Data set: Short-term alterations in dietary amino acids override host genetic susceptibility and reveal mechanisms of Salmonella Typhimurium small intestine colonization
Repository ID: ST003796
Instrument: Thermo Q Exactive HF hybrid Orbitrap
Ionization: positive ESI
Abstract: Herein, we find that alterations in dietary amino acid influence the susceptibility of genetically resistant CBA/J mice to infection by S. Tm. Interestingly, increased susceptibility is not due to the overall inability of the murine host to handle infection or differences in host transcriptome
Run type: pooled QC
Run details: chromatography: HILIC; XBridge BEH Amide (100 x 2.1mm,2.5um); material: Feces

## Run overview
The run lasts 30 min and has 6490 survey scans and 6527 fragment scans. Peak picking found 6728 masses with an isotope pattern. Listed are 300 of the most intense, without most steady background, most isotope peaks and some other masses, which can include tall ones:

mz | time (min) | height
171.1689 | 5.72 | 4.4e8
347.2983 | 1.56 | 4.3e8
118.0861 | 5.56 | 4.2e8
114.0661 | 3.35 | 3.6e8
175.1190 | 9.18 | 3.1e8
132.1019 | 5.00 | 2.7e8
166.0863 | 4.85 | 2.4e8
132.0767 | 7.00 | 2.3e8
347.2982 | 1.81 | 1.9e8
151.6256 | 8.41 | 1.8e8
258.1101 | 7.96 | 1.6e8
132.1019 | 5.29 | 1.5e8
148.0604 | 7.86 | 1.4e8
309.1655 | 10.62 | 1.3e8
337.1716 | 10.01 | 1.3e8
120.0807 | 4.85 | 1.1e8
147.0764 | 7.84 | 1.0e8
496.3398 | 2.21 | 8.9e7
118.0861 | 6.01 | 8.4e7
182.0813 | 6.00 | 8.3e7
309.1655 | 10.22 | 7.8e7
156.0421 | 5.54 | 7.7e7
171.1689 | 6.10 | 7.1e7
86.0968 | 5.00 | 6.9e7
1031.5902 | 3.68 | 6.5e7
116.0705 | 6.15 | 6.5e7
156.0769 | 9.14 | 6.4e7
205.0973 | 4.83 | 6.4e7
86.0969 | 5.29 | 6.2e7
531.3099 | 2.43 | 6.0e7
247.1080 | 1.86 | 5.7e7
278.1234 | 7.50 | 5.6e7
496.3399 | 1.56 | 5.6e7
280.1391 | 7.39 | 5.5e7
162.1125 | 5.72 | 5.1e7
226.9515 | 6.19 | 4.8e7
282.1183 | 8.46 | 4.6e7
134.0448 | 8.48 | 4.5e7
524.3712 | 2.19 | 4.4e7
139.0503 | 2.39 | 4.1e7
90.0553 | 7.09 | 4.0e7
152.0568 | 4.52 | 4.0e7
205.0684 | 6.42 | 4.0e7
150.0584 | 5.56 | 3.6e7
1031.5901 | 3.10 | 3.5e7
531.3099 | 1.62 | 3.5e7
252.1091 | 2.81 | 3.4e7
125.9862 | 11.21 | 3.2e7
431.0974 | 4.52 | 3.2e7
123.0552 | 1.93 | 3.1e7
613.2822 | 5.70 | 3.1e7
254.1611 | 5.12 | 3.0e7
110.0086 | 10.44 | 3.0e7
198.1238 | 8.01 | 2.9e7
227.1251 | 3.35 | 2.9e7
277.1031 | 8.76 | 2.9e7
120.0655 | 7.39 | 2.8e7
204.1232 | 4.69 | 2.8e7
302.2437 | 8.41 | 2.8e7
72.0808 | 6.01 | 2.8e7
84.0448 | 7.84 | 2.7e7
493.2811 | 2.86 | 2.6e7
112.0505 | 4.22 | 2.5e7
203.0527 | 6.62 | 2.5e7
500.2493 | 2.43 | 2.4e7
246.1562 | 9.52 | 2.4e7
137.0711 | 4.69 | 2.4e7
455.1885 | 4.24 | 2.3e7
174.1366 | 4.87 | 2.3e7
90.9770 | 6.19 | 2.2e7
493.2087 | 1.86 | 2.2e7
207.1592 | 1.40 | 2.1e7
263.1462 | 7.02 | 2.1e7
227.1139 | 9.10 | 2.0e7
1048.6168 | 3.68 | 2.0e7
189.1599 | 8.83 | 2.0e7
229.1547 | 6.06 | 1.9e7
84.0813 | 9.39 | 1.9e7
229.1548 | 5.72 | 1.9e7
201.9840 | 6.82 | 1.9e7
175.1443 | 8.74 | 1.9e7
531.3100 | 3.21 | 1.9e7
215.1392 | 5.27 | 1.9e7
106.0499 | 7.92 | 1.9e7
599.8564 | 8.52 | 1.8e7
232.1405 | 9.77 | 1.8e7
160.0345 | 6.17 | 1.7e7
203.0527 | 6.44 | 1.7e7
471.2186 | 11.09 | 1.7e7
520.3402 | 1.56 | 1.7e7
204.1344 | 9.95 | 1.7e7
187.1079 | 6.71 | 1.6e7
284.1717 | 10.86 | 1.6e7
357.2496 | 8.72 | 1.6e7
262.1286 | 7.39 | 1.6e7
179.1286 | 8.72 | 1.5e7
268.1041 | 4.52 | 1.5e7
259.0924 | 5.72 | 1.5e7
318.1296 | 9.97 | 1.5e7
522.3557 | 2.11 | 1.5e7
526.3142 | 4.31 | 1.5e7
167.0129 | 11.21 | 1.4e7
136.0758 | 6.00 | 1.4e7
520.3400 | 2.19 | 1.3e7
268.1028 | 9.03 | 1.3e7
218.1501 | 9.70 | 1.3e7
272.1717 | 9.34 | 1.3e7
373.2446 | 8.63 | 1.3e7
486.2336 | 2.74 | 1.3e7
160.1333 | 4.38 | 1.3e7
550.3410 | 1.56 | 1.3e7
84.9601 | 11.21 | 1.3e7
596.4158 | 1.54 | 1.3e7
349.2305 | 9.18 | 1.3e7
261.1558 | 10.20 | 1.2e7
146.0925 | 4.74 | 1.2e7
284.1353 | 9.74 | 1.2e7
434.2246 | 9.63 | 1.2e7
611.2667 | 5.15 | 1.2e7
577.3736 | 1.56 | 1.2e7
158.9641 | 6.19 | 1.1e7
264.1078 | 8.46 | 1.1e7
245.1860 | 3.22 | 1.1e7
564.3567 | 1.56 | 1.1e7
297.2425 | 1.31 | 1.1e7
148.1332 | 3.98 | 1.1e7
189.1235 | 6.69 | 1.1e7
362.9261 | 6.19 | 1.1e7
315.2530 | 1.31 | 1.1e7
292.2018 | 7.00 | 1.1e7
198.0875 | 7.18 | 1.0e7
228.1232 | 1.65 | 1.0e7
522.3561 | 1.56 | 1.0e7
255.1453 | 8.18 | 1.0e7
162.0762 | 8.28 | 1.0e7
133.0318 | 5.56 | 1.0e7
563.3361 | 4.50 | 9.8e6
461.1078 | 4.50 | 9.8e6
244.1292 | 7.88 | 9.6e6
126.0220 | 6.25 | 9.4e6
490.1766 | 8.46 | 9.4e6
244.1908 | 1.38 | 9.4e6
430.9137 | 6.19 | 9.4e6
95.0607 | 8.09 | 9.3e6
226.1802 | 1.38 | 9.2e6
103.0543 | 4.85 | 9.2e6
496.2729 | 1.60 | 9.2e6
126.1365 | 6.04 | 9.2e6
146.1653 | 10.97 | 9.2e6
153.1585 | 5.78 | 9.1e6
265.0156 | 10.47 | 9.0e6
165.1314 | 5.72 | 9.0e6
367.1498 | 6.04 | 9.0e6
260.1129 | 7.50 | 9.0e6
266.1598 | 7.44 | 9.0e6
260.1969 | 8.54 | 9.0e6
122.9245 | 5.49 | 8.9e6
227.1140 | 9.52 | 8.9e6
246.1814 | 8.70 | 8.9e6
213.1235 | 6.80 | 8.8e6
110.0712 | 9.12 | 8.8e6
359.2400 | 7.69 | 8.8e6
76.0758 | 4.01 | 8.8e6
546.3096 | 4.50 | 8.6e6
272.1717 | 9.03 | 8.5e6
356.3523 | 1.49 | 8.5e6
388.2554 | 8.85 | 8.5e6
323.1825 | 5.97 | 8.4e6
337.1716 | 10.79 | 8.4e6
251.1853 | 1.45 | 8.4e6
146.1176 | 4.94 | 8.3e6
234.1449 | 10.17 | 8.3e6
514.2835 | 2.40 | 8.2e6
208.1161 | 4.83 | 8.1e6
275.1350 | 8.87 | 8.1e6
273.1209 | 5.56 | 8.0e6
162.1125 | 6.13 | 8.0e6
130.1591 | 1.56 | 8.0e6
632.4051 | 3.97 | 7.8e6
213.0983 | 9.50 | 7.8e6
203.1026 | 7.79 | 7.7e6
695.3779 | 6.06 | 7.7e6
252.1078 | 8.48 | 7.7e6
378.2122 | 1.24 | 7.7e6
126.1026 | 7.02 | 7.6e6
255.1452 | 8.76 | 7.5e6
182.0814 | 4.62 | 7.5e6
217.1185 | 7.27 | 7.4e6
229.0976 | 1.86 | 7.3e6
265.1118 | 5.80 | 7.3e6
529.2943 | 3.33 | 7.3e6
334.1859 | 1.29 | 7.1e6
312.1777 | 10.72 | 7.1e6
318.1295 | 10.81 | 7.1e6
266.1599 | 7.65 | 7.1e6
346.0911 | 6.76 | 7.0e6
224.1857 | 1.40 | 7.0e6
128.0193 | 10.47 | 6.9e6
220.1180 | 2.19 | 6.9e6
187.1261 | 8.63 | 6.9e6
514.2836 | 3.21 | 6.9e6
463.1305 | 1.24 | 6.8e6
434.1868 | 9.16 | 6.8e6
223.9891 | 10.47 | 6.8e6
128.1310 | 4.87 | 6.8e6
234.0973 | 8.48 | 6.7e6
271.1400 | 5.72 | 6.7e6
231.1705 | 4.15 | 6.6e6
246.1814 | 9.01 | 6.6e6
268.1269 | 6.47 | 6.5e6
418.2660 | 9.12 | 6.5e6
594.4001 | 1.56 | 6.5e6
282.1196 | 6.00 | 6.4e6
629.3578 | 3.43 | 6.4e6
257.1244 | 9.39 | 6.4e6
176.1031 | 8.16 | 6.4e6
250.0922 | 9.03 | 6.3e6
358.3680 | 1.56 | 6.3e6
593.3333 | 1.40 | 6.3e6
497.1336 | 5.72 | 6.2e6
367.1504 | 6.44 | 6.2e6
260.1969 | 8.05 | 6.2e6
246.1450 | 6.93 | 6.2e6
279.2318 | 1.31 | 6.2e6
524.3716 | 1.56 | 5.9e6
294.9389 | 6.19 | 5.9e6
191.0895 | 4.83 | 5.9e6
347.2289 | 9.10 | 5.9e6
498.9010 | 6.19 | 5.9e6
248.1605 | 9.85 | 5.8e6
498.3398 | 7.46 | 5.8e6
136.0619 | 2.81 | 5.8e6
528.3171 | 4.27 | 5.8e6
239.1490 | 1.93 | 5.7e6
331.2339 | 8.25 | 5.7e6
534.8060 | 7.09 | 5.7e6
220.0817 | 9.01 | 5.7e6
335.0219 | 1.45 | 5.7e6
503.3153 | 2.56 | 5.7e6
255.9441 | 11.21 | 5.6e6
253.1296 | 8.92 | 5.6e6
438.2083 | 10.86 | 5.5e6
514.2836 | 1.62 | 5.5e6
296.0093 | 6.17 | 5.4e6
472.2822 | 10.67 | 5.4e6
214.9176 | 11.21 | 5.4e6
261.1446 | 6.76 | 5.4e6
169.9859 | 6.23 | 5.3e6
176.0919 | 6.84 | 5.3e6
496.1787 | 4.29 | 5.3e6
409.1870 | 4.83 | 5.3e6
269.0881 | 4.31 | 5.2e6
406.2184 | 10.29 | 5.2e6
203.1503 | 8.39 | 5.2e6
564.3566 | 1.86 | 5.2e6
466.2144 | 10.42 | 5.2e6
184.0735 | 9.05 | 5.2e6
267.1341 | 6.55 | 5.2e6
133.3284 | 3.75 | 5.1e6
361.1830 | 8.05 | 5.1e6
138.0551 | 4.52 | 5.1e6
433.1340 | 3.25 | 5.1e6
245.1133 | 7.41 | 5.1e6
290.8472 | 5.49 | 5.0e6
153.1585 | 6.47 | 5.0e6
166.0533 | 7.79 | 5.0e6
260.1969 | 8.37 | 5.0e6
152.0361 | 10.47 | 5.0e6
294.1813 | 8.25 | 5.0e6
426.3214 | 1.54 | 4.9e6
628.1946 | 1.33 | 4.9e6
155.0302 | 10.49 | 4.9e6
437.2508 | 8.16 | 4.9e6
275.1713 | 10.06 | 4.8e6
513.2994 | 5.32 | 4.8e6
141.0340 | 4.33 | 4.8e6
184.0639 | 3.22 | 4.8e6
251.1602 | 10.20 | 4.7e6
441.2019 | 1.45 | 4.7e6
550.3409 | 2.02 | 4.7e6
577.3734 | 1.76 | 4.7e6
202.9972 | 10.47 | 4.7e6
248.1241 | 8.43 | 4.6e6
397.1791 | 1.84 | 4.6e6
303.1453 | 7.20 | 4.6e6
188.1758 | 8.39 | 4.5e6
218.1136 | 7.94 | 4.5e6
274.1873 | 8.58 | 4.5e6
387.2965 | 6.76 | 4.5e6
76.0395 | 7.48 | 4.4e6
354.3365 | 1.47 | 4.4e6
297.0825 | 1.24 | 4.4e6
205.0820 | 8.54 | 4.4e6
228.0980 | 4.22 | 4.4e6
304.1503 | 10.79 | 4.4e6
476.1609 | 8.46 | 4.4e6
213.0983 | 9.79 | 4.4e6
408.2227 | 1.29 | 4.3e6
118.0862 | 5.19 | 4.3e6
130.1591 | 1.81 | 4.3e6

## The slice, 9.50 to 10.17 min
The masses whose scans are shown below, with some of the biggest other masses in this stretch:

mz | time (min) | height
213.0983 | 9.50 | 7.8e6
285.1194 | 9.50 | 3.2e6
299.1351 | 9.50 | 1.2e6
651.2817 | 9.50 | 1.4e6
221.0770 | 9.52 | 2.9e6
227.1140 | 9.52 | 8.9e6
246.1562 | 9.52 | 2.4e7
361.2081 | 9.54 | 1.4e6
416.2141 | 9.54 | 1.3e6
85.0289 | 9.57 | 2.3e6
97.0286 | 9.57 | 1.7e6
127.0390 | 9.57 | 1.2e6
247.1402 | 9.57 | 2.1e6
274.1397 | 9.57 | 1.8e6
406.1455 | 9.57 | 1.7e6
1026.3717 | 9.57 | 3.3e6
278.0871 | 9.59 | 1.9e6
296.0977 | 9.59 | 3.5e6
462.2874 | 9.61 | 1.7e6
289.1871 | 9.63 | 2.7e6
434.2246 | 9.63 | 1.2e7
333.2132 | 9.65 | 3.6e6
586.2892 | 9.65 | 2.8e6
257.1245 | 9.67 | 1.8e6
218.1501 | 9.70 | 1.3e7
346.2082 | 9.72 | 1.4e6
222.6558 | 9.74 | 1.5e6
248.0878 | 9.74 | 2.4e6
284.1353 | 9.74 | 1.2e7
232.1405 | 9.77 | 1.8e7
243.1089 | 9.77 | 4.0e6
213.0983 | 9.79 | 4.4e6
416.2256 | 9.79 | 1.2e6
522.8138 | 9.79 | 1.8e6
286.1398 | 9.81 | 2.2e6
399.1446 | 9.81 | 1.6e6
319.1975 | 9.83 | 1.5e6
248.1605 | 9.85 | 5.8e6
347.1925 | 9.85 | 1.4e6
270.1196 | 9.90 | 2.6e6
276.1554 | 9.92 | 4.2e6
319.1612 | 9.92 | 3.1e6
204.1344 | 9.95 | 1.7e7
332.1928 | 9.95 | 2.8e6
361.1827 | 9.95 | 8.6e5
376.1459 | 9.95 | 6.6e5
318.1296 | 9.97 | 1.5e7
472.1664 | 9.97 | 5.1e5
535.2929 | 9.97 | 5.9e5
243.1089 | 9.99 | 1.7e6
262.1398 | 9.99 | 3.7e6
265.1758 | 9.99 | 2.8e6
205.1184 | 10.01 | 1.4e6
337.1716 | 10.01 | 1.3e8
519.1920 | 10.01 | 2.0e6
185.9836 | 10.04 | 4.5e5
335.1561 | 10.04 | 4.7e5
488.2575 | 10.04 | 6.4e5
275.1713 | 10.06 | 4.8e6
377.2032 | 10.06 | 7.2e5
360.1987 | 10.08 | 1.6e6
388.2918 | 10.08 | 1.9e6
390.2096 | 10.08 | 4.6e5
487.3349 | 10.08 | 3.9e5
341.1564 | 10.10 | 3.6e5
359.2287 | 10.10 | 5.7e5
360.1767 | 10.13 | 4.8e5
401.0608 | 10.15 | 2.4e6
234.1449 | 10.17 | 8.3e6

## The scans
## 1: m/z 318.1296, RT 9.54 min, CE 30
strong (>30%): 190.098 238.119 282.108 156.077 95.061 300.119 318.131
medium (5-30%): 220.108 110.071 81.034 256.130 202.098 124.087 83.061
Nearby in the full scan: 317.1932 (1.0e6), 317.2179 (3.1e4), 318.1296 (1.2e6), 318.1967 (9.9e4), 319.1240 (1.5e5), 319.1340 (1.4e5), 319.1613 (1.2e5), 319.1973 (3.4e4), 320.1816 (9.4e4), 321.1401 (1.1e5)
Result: Ion C12H20N3O7+, likely [M+H]+ of C12H19N3O7; structure open. Likely class: Carboxylic acids and derivatives.
Fragment ions:
  m/z 318.131 precursor
  m/z 300.119 C12H18N3O6+ loss of H2O
  m/z 282.108 C12H16N3O5+ loss of 2 H2O
  m/z 256.130 C11H18N3O4+ loss of CH2O3
  m/z 238.119 C11H16N3O3+ loss of CH4O4
  m/z 220.108 C11H14N3O2+
  m/z 202.098 C11H12N3O+
  m/z 190.098 C10H12N3O+
  m/z 156.077 C6H10N3O2+
  m/z 124.087 C6H10N3+
  m/z 110.071 C5H8N3+
  m/z 95.061 C5H7N2+
  m/z 83.061 C4H7N2+
  m/z 81.034 C5H5O+
Possible structures for C12H19N3O7 [M+H]+ (probability):
  <small>D</small>-Fructose-<small>L</small>-histidine, O=C(O)C(Cc1cnc[nH]1)NCC(=O)C(O)C(O)C(O)CO (20%)
  N-(1-Deoxy-1-fructosyl)histidine, O=C(O)C(Cc1c[nH]cn1)NCC1(O)OC(CO)C(O)C1O (12%)
  O=C(O)C(Cc1cnc[nH]1)NCC1(O)OCC(O)C(O)C1O (5%)
  something else (63%)

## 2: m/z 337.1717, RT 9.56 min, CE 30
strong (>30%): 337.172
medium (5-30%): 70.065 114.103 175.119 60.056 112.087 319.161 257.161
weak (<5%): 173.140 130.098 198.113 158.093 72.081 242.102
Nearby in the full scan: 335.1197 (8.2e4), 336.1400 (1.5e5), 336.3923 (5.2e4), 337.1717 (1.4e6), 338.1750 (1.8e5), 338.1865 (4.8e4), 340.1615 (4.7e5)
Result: The ion is C12H25N4O7+.
Fragment ions:
  m/z 337.172 precursor
  m/z 319.161 C12H23N4O6+ loss of H2O
  m/z 257.161 C11H21N4O3+ loss of CH4O4
  m/z 242.102 C11H16NO5+
  m/z 198.113 C10H16NO3+
  m/z 175.119 C6H15N4O2+
  m/z 173.140 C7H17N4O+
  m/z 158.093 C6H12N3O2+
  m/z 130.098 C5H12N3O+
  m/z 114.103 C5H12N3+
  m/z 112.087 C5H10N3+
  m/z 72.081 C4H10N+
  m/z 70.065 C4H8N+

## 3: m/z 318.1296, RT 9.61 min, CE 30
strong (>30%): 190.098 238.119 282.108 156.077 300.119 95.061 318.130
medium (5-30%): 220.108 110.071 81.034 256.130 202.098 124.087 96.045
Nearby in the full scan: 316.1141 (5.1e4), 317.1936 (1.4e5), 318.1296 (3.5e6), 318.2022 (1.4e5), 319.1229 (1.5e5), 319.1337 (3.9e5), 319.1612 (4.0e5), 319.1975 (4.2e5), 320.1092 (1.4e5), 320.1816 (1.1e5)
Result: Ion C12H20N3O7+, likely [M+H]+ of C12H19N3O7; structure open. Likely class: Carboxylic acids and derivatives.
Fragment ions:
  m/z 318.130 precursor
  m/z 300.119 C12H18N3O6+ loss of H2O
  m/z 282.108 C12H16N3O5+ loss of 2 H2O
  m/z 256.130 C11H18N3O4+ loss of CH2O3
  m/z 238.119 C11H16N3O3+ loss of CH4O4
  m/z 220.108 C11H14N3O2+
  m/z 202.098 C11H12N3O+
  m/z 190.098 C10H12N3O+
  m/z 156.077 C6H10N3O2+
  m/z 124.087 C6H10N3+
  m/z 110.071 C5H8N3+
  m/z 96.045 C5H6NO+
  m/z 95.061 C5H7N2+
  m/z 81.034 C5H5O+
Possible structures for C12H19N3O7 [M+H]+ (probability):
  <small>D</small>-Fructose-<small>L</small>-histidine, O=C(O)C(Cc1cnc[nH]1)NCC(=O)C(O)C(O)C(O)CO (20%)
  N-(1-Deoxy-1-fructosyl)histidine, O=C(O)C(Cc1c[nH]cn1)NCC1(O)OC(CO)C(O)C1O (12%)
  O=C(O)C(Cc1cnc[nH]1)NCC1(O)OCC(O)C(O)C1O (5%)
  something else (63%)

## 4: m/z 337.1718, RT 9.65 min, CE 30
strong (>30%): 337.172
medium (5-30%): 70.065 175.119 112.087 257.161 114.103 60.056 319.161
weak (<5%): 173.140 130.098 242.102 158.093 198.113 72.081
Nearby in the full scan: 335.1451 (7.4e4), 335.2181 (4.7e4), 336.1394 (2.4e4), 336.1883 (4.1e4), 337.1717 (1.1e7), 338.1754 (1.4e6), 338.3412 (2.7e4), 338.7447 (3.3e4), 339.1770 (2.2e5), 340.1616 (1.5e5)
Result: The ion is C12H25N4O7+.
Fragment ions:
  m/z 337.172 precursor
  m/z 319.161 C12H23N4O6+ loss of H2O
  m/z 257.161 C11H21N4O3+ loss of CH4O4
  m/z 242.102 C11H16NO5+
  m/z 198.113 C10H16NO3+
  m/z 175.119 C6H15N4O2+
  m/z 173.140 C7H17N4O+
  m/z 158.093 C6H12N3O2+
  m/z 130.098 C5H12N3O+
  m/z 114.103 C5H12N3+
  m/z 112.087 C5H10N3+
  m/z 72.081 C4H10N+
  m/z 70.065 C4H8N+

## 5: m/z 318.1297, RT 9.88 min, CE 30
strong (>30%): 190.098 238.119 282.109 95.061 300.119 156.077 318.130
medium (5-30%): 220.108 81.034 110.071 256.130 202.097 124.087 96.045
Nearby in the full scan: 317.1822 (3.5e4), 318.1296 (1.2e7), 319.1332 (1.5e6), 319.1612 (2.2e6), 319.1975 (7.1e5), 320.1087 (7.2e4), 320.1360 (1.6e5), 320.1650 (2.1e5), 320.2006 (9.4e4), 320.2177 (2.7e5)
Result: Ion C12H20N3O7+, likely [M+H]+ of C12H19N3O7; structure open. Likely class: Carboxylic acids and derivatives.
Fragment ions:
  m/z 318.130 precursor
  m/z 300.119 C12H18N3O6+ loss of H2O
  m/z 282.109 C12H16N3O5+ loss of 2 H2O
  m/z 256.130 C11H18N3O4+ loss of CH2O3
  m/z 238.119 C11H16N3O3+ loss of CH4O4
  m/z 220.108 C11H14N3O2+
  m/z 202.097 C11H12N3O+
  m/z 190.098 C10H12N3O+
  m/z 156.077 C6H10N3O2+
  m/z 124.087 C6H10N3+
  m/z 110.071 C5H8N3+
  m/z 96.045 C5H6NO+
  m/z 95.061 C5H7N2+
  m/z 81.034 C5H5O+
Possible structures for C12H19N3O7 [M+H]+ (probability):
  <small>D</small>-Fructose-<small>L</small>-histidine, O=C(O)C(Cc1cnc[nH]1)NCC(=O)C(O)C(O)C(O)CO (20%)
  N-(1-Deoxy-1-fructosyl)histidine, O=C(O)C(Cc1c[nH]cn1)NCC1(O)OC(CO)C(O)C1O (12%)
  O=C(O)C(Cc1cnc[nH]1)NCC1(O)OCC(O)C(O)C1O (5%)
  something else (63%)

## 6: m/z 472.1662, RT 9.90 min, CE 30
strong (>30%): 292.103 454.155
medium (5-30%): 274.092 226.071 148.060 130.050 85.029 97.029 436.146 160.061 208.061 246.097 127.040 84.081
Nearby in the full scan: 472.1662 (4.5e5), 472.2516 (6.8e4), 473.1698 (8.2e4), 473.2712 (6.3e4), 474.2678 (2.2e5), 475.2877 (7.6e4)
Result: Ion C17H30NO14+, likely [M+H]+ of C17H29NO14; structure open.
Fragment ions:
  m/z 454.155 C17H28NO13+ loss of H2O
  m/z 436.146 C17H26NO12+ loss of 2 H2O
  m/z 292.103 C11H18NO8+
  m/z 274.092 C11H16NO7+
  m/z 246.097 C10H16NO6+
  m/z 226.071 C10H12NO5+
  m/z 208.061 C10H10NO4+
  m/z 160.061 C6H10NO4+
  m/z 148.060 C5H10NO4+
  m/z 130.050 C5H8NO3+
  m/z 127.040 C6H7O3+
  m/z 97.029 C5H5O2+
  m/z 85.029 C4H5O2+
  m/z 84.081 C5H10N+
Possible structures for C17H29NO14 [M+H]+ (probability):
  O=C(O)CCC(NCC1(O)OCC(O)C(OC2OC(CO)C(O)C(O)C2O)C1O)C(=O)O (14%)
  O=C(O)CCC(NCC1(O)OC(CO)C(OC2OC(CO)C(O)C(O)C2O)C1O)C(=O)O (in silico) (5%)
  something else (81%)

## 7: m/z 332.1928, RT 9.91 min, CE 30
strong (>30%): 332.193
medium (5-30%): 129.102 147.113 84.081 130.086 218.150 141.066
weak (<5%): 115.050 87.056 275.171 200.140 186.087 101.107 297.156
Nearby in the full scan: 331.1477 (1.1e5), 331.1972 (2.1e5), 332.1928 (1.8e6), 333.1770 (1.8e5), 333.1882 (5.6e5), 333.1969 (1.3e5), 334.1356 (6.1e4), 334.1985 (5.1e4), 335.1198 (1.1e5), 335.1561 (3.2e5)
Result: Ion C13H26N5O5+, likely [M+H]+ of C13H25N5O5; structure open.
Fragment ions:
  m/z 332.193 precursor
  m/z 297.156 C13H21N4O4+ loss of H2O + NH3
  m/z 275.171 C11H23N4O4+ loss of C2H3NO
  m/z 218.150 C9H20N3O3+
  m/z 200.140 C9H18N3O2+
  m/z 186.087 C7H12N3O3+
  m/z 147.113 C6H15N2O2+
  m/z 141.066 C6H9N2O2+
  m/z 130.086 C6H12NO2+
  m/z 129.102 C6H13N2O+
  m/z 115.050 C4H7N2O2+
  m/z 101.107 C5H13N2+
  m/z 87.056 C3H7N2O+
  m/z 84.081 C5H10N+
Possible structures for C13H25N5O5 [M+H]+ (probability):
  asparagylalanyllysine, CC(NC(=O)C(N)CC(N)=O)C(=O)NC(CCCCN)C(=O)O (24%)
  CC(NC(=O)CNC(=O)CN)C(=O)NC(CCCCN)C(=O)O (in silico) (3%)
  something else (73%)

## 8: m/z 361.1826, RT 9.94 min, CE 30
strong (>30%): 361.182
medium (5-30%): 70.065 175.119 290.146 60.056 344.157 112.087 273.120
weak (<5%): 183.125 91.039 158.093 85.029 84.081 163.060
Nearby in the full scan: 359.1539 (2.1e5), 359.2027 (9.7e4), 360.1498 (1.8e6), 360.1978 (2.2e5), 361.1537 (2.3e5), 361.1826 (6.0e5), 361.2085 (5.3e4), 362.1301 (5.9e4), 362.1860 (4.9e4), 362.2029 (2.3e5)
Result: Ion C13H25N6O6+, likely [M+H]+ of C13H24N6O6; structure open. Likely class: Polypeptides. This scan alone may not settle the call.
Fragment ions:
  m/z 361.182 precursor
  m/z 344.157 C13H22N5O6+ loss of NH3
  m/z 290.146 C10H20N5O5+ loss of C3H5NO
  m/z 273.120 C10H17N4O5+ loss of C3H8N2O
  m/z 183.125 C8H15N4O+
  m/z 175.119 C6H15N4O2+
  m/z 163.060 C6H11O5+
  m/z 158.093 C6H12N3O2+
  m/z 112.087 C5H10N3+
  m/z 91.039 C3H7O3+
  m/z 85.029 C4H5O2+
  m/z 84.081 C5H10N+
  m/z 70.065 C4H8N+
Possible structures for C13H24N6O6 [M+H]+ (probability):
  GER, NCC(=O)NC(CCC(=O)O)C(=O)NC(CCCN=C(N)N)C(=O)O (44%)
  something else (56%)

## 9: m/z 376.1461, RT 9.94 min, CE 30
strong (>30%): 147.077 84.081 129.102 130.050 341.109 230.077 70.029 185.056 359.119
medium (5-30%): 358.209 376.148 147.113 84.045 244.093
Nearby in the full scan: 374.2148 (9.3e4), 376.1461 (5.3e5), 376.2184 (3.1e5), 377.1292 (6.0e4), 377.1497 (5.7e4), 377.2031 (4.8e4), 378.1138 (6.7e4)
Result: Tentatively Asp-Asn-Gln, NC(=O)CCC(NC(=O)C(CC(N)=O)NC(=O)C(N)CC(=O)O)C(=O)O or a related isomer (C13H21N5O8, [M+H]+).
Fragment ions:
  m/z 376.148 precursor
  m/z 341.109 C13H17N4O7+ loss of H2O + NH3
  m/z 244.093 C9H14N3O5+
  m/z 230.077 C8H12N3O5+
  m/z 185.056 C7H9N2O4+
  m/z 147.113 C6H15N2O2+
  m/z 147.077 C5H11N2O3+
  m/z 130.050 C5H8NO3+
  m/z 129.102 C6H13N2O+
  m/z 84.081 C5H10N+
  m/z 84.045 C4H6NO+
  m/z 70.029 C3H4NO+
Possible structures for C13H21N5O8 [M+H]+ (probability):
  Asp-Asn-Gln, NC(=O)CCC(NC(=O)C(CC(N)=O)NC(=O)C(N)CC(=O)O)C(=O)O (32%)
  something else (68%)

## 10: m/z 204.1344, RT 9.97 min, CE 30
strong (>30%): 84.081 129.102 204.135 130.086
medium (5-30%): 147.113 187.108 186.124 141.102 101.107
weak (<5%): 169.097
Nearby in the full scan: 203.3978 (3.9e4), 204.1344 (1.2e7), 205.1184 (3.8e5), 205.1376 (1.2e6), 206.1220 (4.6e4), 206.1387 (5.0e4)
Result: The ion is C8H18N3O3+.
Fragment ions:
  m/z 204.135 precursor
  m/z 187.108 C8H15N2O3+ loss of NH3
  m/z 186.124 C8H16N3O2+ loss of H2O
  m/z 169.097 C8H13N2O2+ loss of H2O + NH3
  m/z 147.113 C6H15N2O2+ loss of C2H3NO
  m/z 141.102 C7H13N2O+ loss of CH5NO2
  m/z 130.086 C6H12NO2+ loss of C2H6N2O
  m/z 129.102 C6H13N2O+ loss of C2H5NO2
  m/z 101.107 C5H13N2+
  m/z 84.081 C5H10N+

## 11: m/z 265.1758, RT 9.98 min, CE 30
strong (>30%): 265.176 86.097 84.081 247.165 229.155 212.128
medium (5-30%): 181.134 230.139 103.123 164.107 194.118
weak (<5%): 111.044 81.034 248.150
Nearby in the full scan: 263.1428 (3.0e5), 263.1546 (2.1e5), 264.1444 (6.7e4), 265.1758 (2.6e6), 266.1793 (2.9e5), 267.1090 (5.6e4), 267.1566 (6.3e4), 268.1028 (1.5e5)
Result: Ion C11H25N2O5+, likely [M+H]+ of C11H24N2O5; structure open. Likely class: Organooxygen compounds.
Fragment ions:
  m/z 265.176 precursor
  m/z 248.150 C11H22NO5+ loss of NH3
  m/z 247.165 C11H23N2O4+ loss of H2O
  m/z 230.139 C11H20NO4+ loss of H2O + NH3
  m/z 229.155 C11H21N2O3+ loss of 2 H2O
  m/z 212.128 C11H18NO3+ loss of 2 H2O + NH3
  m/z 194.118 C11H16NO2+
  m/z 181.134 C10H17N2O+
  m/z 164.107 C10H14NO+
  m/z 111.044 C6H7O2+
  m/z 103.123 C5H15N2+
  m/z 86.097 C5H12N+
  m/z 84.081 C5H10N+
  m/z 81.034 C5H5O+
Possible structures for C11H24N2O5 [M+H]+ (probability):
  NCCCCCNCC(=O)C(O)C(O)C(O)CO (in silico) (13%)
  NCCCCCNC(C=O)C(O)C(O)C(O)CO (in silico) (3%)
  something else (84%)

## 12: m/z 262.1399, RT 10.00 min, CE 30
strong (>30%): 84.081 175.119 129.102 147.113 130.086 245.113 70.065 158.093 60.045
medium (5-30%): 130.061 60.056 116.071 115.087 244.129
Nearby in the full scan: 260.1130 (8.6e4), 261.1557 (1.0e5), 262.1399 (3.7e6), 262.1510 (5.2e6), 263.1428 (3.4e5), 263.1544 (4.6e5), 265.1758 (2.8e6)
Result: Tentatively Alpha-Aspartyl-lysine, NCCCCC(NC(=O)C(N)CC(=O)O)C(=O)O or a related isomer (C10H19N3O5, [M+H]+). Likely class: Carboxylic acids and derivatives. The spectrum may be mixed.
Fragment ions:
  m/z 245.113 C10H17N2O5+ loss of NH3
  m/z 244.129 C10H18N3O4+ loss of H2O
  m/z 158.093 C6H12N3O2+
  m/z 147.113 C6H15N2O2+
  m/z 130.086 C6H12NO2+
  m/z 130.061 C4H8N3O2+
  m/z 129.102 C6H13N2O+
  m/z 116.071 C5H10NO2+
  m/z 115.087 C5H11N2O+
  m/z 84.081 C5H10N+
  m/z 70.065 C4H8N+
  m/z 60.045 C2H6NO+
Possible structures for C10H19N3O5 [M+H]+ (probability):
  Alpha-Aspartyl-lysine, NCCCCC(NC(=O)C(N)CC(=O)O)C(=O)O (26%)
  something else (74%)

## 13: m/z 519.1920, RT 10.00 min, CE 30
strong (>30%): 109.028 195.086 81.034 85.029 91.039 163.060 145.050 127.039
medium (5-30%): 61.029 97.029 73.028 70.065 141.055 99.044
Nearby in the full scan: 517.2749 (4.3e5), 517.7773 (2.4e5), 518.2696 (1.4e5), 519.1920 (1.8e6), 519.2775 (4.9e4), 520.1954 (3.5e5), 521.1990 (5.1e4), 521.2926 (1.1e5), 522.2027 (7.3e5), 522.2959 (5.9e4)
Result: Ion C19H35O16+, likely [M+H]+ of C19H34O16; structure open. Likely class: Organooxygen compounds.
Fragment ions:
  m/z 195.086 C7H15O6+
  m/z 163.060 C6H11O5+
  m/z 145.050 C6H9O4+
  m/z 141.055 C7H9O3+
  m/z 127.039 C6H7O3+
  m/z 109.028 C6H5O2+
  m/z 99.044 C5H7O2+
  m/z 97.029 C5H5O2+
  m/z 91.039 C3H7O3+
  m/z 85.029 C4H5O2+
  m/z 81.034 C5H5O+
  m/z 73.028 C3H5O2+
  m/z 61.029 C2H5O2+

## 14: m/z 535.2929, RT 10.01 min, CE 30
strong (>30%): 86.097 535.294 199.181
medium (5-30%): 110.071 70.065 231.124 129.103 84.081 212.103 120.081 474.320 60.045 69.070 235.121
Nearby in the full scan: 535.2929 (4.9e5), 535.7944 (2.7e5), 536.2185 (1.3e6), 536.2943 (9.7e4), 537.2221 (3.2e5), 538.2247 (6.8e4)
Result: Low-mass fragments fit 129.103 C6H13N2O+, 120.081 C8H10N+, 110.071 C5H8N3+, 86.097 C5H12N+, 84.081 C5H10N+, 70.065 C4H8N+, 69.070 C5H9+, 60.045 C2H6NO+. Often a marker: 110.071 (histidine immonium), 86.097 (leucine or isoleucine immonium), 84.081 (lysine or pipecolate immonium); isomers are possible.

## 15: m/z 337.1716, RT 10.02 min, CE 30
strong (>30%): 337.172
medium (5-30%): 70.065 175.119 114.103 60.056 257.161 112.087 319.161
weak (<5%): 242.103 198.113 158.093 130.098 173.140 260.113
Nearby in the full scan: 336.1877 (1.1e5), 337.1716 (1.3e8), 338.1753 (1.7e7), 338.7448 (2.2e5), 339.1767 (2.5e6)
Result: The ion is C12H25N4O7+.
Fragment ions:
  m/z 337.172 precursor
  m/z 319.161 C12H23N4O6+ loss of H2O
  m/z 260.113 C11H18NO6+ loss of CH7N3O
  m/z 257.161 C11H21N4O3+ loss of CH4O4
  m/z 242.103 C11H16NO5+
  m/z 198.113 C10H16NO3+
  m/z 175.119 C6H15N4O2+
  m/z 173.140 C7H17N4O+
  m/z 158.093 C6H12N3O2+
  m/z 130.098 C5H12N3O+
  m/z 114.103 C5H12N3+
  m/z 112.087 C5H10N3+
  m/z 70.065 C4H8N+

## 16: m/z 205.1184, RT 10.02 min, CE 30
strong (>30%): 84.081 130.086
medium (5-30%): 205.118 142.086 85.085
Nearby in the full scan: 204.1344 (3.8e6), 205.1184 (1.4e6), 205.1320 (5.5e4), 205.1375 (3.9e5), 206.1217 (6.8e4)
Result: Ion C8H17N2O4+, likely [M+H]+ of C8H16N2O4; structure open. Likely class: Carboxylic acids and derivatives.
Fragment ions:
  m/z 205.118 precursor
  m/z 142.086 C7H12NO2+ loss of CH5NO2
  m/z 130.086 C6H12NO2+ loss of C2H5NO2
  m/z 84.081 C5H10N+
Possible structures for C8H16N2O4 [M+H]+ (probability):
  CML - carboxymethyl lysine, NC(CCCCNCC(=O)O)C(=O)O (28%)
  something else (72%)

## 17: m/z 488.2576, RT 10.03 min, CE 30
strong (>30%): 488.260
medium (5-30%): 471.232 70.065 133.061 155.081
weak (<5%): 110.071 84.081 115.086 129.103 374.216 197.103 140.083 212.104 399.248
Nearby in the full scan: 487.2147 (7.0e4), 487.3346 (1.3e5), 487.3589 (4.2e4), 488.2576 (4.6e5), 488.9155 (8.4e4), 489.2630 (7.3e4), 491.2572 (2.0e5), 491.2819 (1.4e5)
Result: Best formula C20H39N3O9 as [M+Na]+; not identified further.
Fragment ions:
  m/z 488.260 precursor
  m/z 471.232 C20H36N2NaO9+ loss of NH3
  m/z 399.248 C20H35N2O6+
  m/z 197.103 C7H17O6+
  m/z 155.081 C7H11N2O2+
  m/z 140.083 C6H10N3O+
  m/z 133.061 C4H9N2O3+
  m/z 129.103 C6H13N2O+
  m/z 115.086 C5H11N2O+
  m/z 110.071 C5H8N3+
  m/z 84.081 C5H10N+
  m/z 70.065 C4H8N+

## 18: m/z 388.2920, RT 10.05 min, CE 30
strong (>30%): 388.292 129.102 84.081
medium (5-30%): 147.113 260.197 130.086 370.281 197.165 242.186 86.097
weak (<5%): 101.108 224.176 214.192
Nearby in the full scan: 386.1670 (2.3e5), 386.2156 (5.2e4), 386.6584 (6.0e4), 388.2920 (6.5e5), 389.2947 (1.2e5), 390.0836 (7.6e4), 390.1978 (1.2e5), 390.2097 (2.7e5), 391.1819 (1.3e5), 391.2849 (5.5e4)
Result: Ion C18H38N5O4+, likely [M+H]+ of C18H37N5O4; structure open.
Fragment ions:
  m/z 388.292 precursor
  m/z 370.281 C18H36N5O3+ loss of H2O
  m/z 260.197 C12H26N3O3+
  m/z 242.186 C12H24N3O2+
  m/z 224.176 C12H22N3O+
  m/z 197.165 C11H21N2O+
  m/z 147.113 C6H15N2O2+
  m/z 130.086 C6H12NO2+
  m/z 129.102 C6H13N2O+
  m/z 101.108 C5H13N2+
  m/z 86.097 C5H12N+
  m/z 84.081 C5H10N+
Possible structures for C18H37N5O4 [M+H]+ (probability):
  lysylleucyllysine, CC(C)CC(NC(=O)C(N)CCCCN)C(=O)NC(CCCCN)C(=O)O (13%)
  leucyllysyllysine, CC(C)CC(N)C(=O)NC(CCCCN)C(=O)NC(CCCCN)C(=O)O (4%)
  lysylisoleucyllysine, CCC(C)C(NC(=O)C(N)CCCCN)C(=O)NC(CCCCN)C(=O)O (4%)
  something else (79%)

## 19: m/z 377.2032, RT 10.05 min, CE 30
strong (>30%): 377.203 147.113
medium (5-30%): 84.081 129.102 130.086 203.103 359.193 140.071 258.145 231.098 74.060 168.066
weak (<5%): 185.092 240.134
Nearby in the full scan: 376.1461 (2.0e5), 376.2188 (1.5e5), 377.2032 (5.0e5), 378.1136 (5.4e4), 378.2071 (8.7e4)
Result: Ion C15H29N4O7+, likely [M+H]+ of C15H28N4O7; structure open.
Fragment ions:
  m/z 377.203 precursor
  m/z 359.193 C15H27N4O6+ loss of H2O
  m/z 258.145 C11H20N3O4+
  m/z 240.134 C11H18N3O3+
  m/z 231.098 C9H15N2O5+
  m/z 203.103 C8H15N2O4+
  m/z 185.092 C8H13N2O3+
  m/z 168.066 C8H10NO3+
  m/z 147.113 C6H15N2O2+
  m/z 140.071 C7H10NO2+
  m/z 130.086 C6H12NO2+
  m/z 129.102 C6H13N2O+
  m/z 84.081 C5H10N+
  m/z 74.060 C3H8NO+
Possible structures for C15H28N4O7 [M+H]+ (probability):
  TEK, CC(O)C(N)C(=O)NC(CCC(=O)O)C(=O)NC(CCCCN)C(=O)O (47%)
  something else (53%)

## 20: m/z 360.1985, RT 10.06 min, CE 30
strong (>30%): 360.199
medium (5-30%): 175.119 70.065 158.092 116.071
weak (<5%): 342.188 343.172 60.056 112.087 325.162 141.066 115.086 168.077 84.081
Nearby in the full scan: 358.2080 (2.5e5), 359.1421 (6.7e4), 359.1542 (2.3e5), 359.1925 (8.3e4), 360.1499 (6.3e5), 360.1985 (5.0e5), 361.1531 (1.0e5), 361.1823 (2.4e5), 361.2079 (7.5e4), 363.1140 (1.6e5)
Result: Ion C13H26N7O5+, likely [M+H]+ of C13H25N7O5; structure open. Likely class: Polypeptides.
Fragment ions:
  m/z 360.199 precursor
  m/z 342.188 C13H24N7O4+ loss of H2O
  m/z 325.162 C13H21N6O4+ loss of H2O + NH3
  m/z 175.119 C6H15N4O2+
  m/z 168.077 C7H10N3O2+
  m/z 158.092 C6H12N3O2+
  m/z 141.066 C6H9N2O2+
  m/z 116.071 C5H10NO2+
  m/z 115.086 C5H11N2O+
  m/z 112.087 C5H10N3+
  m/z 84.081 C5H10N+
  m/z 70.065 C4H8N+

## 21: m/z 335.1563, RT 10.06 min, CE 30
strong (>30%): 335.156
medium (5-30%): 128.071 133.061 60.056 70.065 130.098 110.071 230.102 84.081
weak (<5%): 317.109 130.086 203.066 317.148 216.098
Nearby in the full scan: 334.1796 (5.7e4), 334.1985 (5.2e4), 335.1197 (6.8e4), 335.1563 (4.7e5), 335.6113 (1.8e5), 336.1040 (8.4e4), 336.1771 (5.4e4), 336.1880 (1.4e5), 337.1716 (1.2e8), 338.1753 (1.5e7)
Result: This mass peaks at the same time as that of scan 1, and the two masses fit one molecule, C12H19N3O7, as [M+H]+ there and [M+NH4]+ here. The ion is then C12H23N4O7+.
Fragment ions:
  m/z 335.156 precursor
  m/z 230.102 C10H16NO5+
  m/z 216.098 C8H14N3O4+
  m/z 203.066 C7H11N2O5+
  m/z 133.061 C4H9N2O3+
  m/z 130.098 C5H12N3O+
  m/z 130.086 C6H12NO2+
  m/z 128.071 C6H10NO2+
  m/z 110.071 C5H8N3+
  m/z 84.081 C5H10N+
  m/z 70.065 C4H8N+

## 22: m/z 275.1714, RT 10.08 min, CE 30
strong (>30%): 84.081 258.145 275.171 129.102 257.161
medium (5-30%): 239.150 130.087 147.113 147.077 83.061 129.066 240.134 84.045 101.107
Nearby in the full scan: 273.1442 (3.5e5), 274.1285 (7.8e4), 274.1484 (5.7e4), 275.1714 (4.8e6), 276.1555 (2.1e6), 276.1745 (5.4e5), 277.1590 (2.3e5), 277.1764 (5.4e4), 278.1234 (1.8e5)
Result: Tentatively Gln-Lys, NCCCCC(NC(=O)C(N)CCC(N)=O)C(=O)O or a related isomer (C11H22N4O4, [M+H]+).
Fragment ions:
  m/z 275.171 precursor
  m/z 258.145 C11H20N3O4+ loss of NH3
  m/z 257.161 C11H21N4O3+ loss of H2O
  m/z 240.134 C11H18N3O3+ loss of H2O + NH3
  m/z 239.150 C11H19N4O2+ loss of 2 H2O
  m/z 147.113 C6H15N2O2+
  m/z 147.077 C5H11N2O3+
  m/z 130.087 C6H12NO2+
  m/z 129.102 C6H13N2O+
  m/z 129.066 C5H9N2O2+
  m/z 101.107 C5H13N2+
  m/z 84.081 C5H10N+
  m/z 84.045 C4H6NO+
  m/z 83.061 C4H7N2+

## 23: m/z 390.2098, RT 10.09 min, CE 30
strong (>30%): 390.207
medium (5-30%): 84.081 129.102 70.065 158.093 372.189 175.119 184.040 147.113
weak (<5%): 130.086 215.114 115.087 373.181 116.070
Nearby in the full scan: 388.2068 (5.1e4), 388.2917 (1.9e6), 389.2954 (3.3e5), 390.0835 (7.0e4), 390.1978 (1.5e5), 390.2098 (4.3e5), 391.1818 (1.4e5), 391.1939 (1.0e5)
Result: Low-mass fragments fit 158.093 C6H12N3O2+, 147.113 C6H15N2O2+, 130.086 C6H12NO2+, 129.102 C6H13N2O+, 116.070 C5H10NO2+, 115.087 C5H11N2O+, 84.081 C5H10N+, 70.065 C4H8N+. Often a marker: 84.081 (lysine or pipecolate immonium), 70.065 (proline immonium); isomers are possible. Tentative formulas, best first: C14H28N7O6+ 0.29.

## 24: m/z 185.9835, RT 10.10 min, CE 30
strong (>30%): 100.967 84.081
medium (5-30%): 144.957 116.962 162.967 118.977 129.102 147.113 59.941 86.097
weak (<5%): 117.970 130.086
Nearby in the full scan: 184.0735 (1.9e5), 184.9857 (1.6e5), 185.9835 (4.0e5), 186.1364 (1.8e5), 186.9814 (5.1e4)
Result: Reads as inorganic or metal-containing ion.

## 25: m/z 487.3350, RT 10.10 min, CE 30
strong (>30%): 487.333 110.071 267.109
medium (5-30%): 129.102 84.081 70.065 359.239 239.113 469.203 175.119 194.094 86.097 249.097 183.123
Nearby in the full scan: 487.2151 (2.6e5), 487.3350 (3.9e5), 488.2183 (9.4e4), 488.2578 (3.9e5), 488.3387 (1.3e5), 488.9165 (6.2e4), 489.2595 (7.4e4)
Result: Low-mass fragments fit 129.102 C6H13N2O+, 110.071 C5H8N3+, 86.097 C5H12N+, 84.081 C5H10N+, 70.065 C4H8N+. Often a marker: 110.071 (histidine immonium), 84.081 (lysine or pipecolate immonium), 70.065 (proline immonium); isomers are possible.

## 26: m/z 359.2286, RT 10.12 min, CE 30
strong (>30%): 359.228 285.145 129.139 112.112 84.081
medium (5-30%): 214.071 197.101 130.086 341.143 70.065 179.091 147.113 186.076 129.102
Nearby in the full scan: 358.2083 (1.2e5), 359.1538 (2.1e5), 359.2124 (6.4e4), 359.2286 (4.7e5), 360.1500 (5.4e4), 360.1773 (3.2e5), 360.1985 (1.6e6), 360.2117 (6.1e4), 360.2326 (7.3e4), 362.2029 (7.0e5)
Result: Ion formula probably C16H31N4O5+.
Fragment ions:
  m/z 359.228 precursor
  m/z 285.145 C13H21N2O5+ loss of C3H10N2
  m/z 214.071 C9H12NO5+
  m/z 186.076 C8H12NO4+
  m/z 179.091 C7H15O5+
  m/z 147.113 C6H15N2O2+
  m/z 130.086 C6H12NO2+
  m/z 129.139 C7H17N2+
  m/z 129.102 C6H13N2O+
  m/z 112.112 C7H14N+
  m/z 84.081 C5H10N+
  m/z 70.065 C4H8N+

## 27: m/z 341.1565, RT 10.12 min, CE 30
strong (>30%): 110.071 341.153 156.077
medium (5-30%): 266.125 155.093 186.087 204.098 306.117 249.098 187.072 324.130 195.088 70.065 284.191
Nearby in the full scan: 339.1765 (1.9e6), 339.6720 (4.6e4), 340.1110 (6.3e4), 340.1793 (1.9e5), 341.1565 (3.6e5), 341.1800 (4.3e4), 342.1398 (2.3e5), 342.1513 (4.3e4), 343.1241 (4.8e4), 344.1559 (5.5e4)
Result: Ion C13H21N6O5+, likely [M+H]+ of C13H20N6O5; structure open.
Fragment ions:
  m/z 341.153 precursor
  m/z 324.130 C13H18N5O5+ loss of NH3
  m/z 266.125 C11H16N5O3+ loss of C2H5NO2
  m/z 249.098 C11H13N4O3+ loss of C2H8N2O2
  m/z 204.098 C7H14N3O4+
  m/z 195.088 C8H11N4O2+
  m/z 186.087 C7H12N3O3+
  m/z 156.077 C6H10N3O2+
  m/z 155.093 C6H11N4O+
  m/z 110.071 C5H8N3+
  m/z 70.065 C4H8N+
Possible structures for C13H20N6O5 [M+H]+ (probability):
  NC(=O)CCC(NC(=O)C(N)Cc1cnc[nH]1)C(=O)NCC(=O)O (46%)
  something else (54%)

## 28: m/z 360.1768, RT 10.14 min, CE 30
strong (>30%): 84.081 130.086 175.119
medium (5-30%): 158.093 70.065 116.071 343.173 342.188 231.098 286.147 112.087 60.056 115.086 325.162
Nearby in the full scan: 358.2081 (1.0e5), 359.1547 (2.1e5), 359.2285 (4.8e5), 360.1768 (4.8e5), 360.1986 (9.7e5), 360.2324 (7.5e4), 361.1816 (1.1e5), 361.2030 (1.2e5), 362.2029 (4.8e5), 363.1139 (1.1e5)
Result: Ion formula probably C15H26N3O7+. This ion alone may not settle the call. The spectrum may be mixed.
Fragment ions:
  m/z 231.098 C9H15N2O5+
  m/z 158.093 C6H12N3O2+
  m/z 130.086 C6H12NO2+
  m/z 116.071 C5H10NO2+
  m/z 115.086 C5H11N2O+
  m/z 112.087 C5H10N3+
  m/z 84.081 C5H10N+
  m/z 70.065 C4H8N+

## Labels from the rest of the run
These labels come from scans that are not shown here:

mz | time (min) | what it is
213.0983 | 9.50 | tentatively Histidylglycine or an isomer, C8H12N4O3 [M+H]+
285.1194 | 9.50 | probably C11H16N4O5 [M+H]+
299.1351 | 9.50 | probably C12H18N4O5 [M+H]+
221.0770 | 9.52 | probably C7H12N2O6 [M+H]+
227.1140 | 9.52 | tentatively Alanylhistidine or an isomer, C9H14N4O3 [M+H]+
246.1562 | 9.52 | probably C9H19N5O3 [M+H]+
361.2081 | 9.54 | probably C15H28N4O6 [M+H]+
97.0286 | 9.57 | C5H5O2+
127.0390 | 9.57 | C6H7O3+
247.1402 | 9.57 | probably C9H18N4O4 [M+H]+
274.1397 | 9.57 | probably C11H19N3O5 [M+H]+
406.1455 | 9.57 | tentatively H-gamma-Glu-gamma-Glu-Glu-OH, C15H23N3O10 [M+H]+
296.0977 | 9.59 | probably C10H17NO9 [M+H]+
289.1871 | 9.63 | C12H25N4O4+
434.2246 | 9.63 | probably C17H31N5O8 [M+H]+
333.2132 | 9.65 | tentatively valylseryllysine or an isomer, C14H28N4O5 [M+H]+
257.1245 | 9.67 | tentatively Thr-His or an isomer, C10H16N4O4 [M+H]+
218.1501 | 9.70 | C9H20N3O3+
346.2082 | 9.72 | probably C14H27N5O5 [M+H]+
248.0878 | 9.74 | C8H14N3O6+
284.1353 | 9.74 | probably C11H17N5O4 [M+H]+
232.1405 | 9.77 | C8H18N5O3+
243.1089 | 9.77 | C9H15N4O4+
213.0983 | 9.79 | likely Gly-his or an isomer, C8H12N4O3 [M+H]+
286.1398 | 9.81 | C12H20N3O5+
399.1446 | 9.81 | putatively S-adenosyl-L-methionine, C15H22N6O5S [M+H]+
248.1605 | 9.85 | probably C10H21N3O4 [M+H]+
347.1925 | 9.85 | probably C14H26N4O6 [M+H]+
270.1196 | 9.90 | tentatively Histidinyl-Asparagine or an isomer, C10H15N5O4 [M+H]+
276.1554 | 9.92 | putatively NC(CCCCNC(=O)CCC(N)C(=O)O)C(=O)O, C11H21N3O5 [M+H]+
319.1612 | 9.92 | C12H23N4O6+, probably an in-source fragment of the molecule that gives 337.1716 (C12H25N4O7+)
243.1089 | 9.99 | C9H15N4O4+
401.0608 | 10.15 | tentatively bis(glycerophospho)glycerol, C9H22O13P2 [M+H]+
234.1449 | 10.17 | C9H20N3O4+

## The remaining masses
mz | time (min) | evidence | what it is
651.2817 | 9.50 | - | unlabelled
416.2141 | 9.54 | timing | probably [M+H-H2O]+ of the molecule that gives 434.2246 (C17H31N5O8)
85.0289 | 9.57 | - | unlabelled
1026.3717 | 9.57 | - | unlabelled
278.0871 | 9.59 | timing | probably [M+H-H2O]+ of the molecule that gives 296.0977 (C10H17NO9)
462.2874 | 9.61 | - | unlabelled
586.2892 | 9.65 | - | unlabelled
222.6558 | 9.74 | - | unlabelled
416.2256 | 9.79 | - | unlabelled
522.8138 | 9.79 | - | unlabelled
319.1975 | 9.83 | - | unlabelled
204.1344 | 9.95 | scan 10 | C8H18N3O3+
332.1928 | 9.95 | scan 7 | probably C13H25N5O5 [M+H]+
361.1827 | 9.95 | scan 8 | probably C13H24N6O6 [M+H]+
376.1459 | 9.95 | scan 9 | tentatively Asp-Asn-Gln or an isomer, C13H21N5O8 [M+H]+
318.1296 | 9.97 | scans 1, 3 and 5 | probably C12H19N3O7 [M+H]+
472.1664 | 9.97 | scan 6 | probably C17H29NO14 [M+H]+
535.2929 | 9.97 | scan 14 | unlabelled
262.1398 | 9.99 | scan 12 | tentatively Alpha-Aspartyl-lysine or an isomer, C10H19N3O5 [M+H]+ (the spectrum may be mixed)
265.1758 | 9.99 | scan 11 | probably C11H24N2O5 [M+H]+
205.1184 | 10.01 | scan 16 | probably C8H16N2O4 [M+H]+
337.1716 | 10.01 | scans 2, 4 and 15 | C12H25N4O7+
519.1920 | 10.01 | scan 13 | probably C19H34O16 [M+H]+
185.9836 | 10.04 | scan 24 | probably an inorganic or metal-containing ion
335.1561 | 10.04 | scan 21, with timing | probably [M+NH4]+ of the molecule that gives 318.1296 (C12H19N3O7)
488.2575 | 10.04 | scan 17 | probably C20H39N3O9 [M+Na]+
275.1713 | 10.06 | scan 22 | tentatively Gln-Lys or an isomer, C11H22N4O4 [M+H]+
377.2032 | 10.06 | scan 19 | probably C15H28N4O7 [M+H]+
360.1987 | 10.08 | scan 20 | probably C13H25N7O5 [M+H]+
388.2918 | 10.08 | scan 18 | probably C18H37N5O4 [M+H]+
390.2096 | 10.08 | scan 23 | unlabelled
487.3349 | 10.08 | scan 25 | unlabelled
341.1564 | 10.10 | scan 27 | probably C13H20N6O5 [M+H]+
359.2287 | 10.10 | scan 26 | tentatively C16H31N4O5+
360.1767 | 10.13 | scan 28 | tentatively C15H26N3O7+ (the spectrum may be mixed)

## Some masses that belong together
- At 9.59 min, 2 masses probably come from one molecule, C10H17NO9: 296.0977 [M+H]+ and 278.0871 [M+H-H2O]+.
- At 9.63 min, 2 masses probably come from one molecule, C17H31N5O8: 434.2246 [M+H]+ and 416.2141 [M+H-H2O]+.
- At 9.97 min, 2 masses probably come from one molecule, C12H19N3O7: 318.1296 [M+H]+ and 335.1561 [M+NH4]+.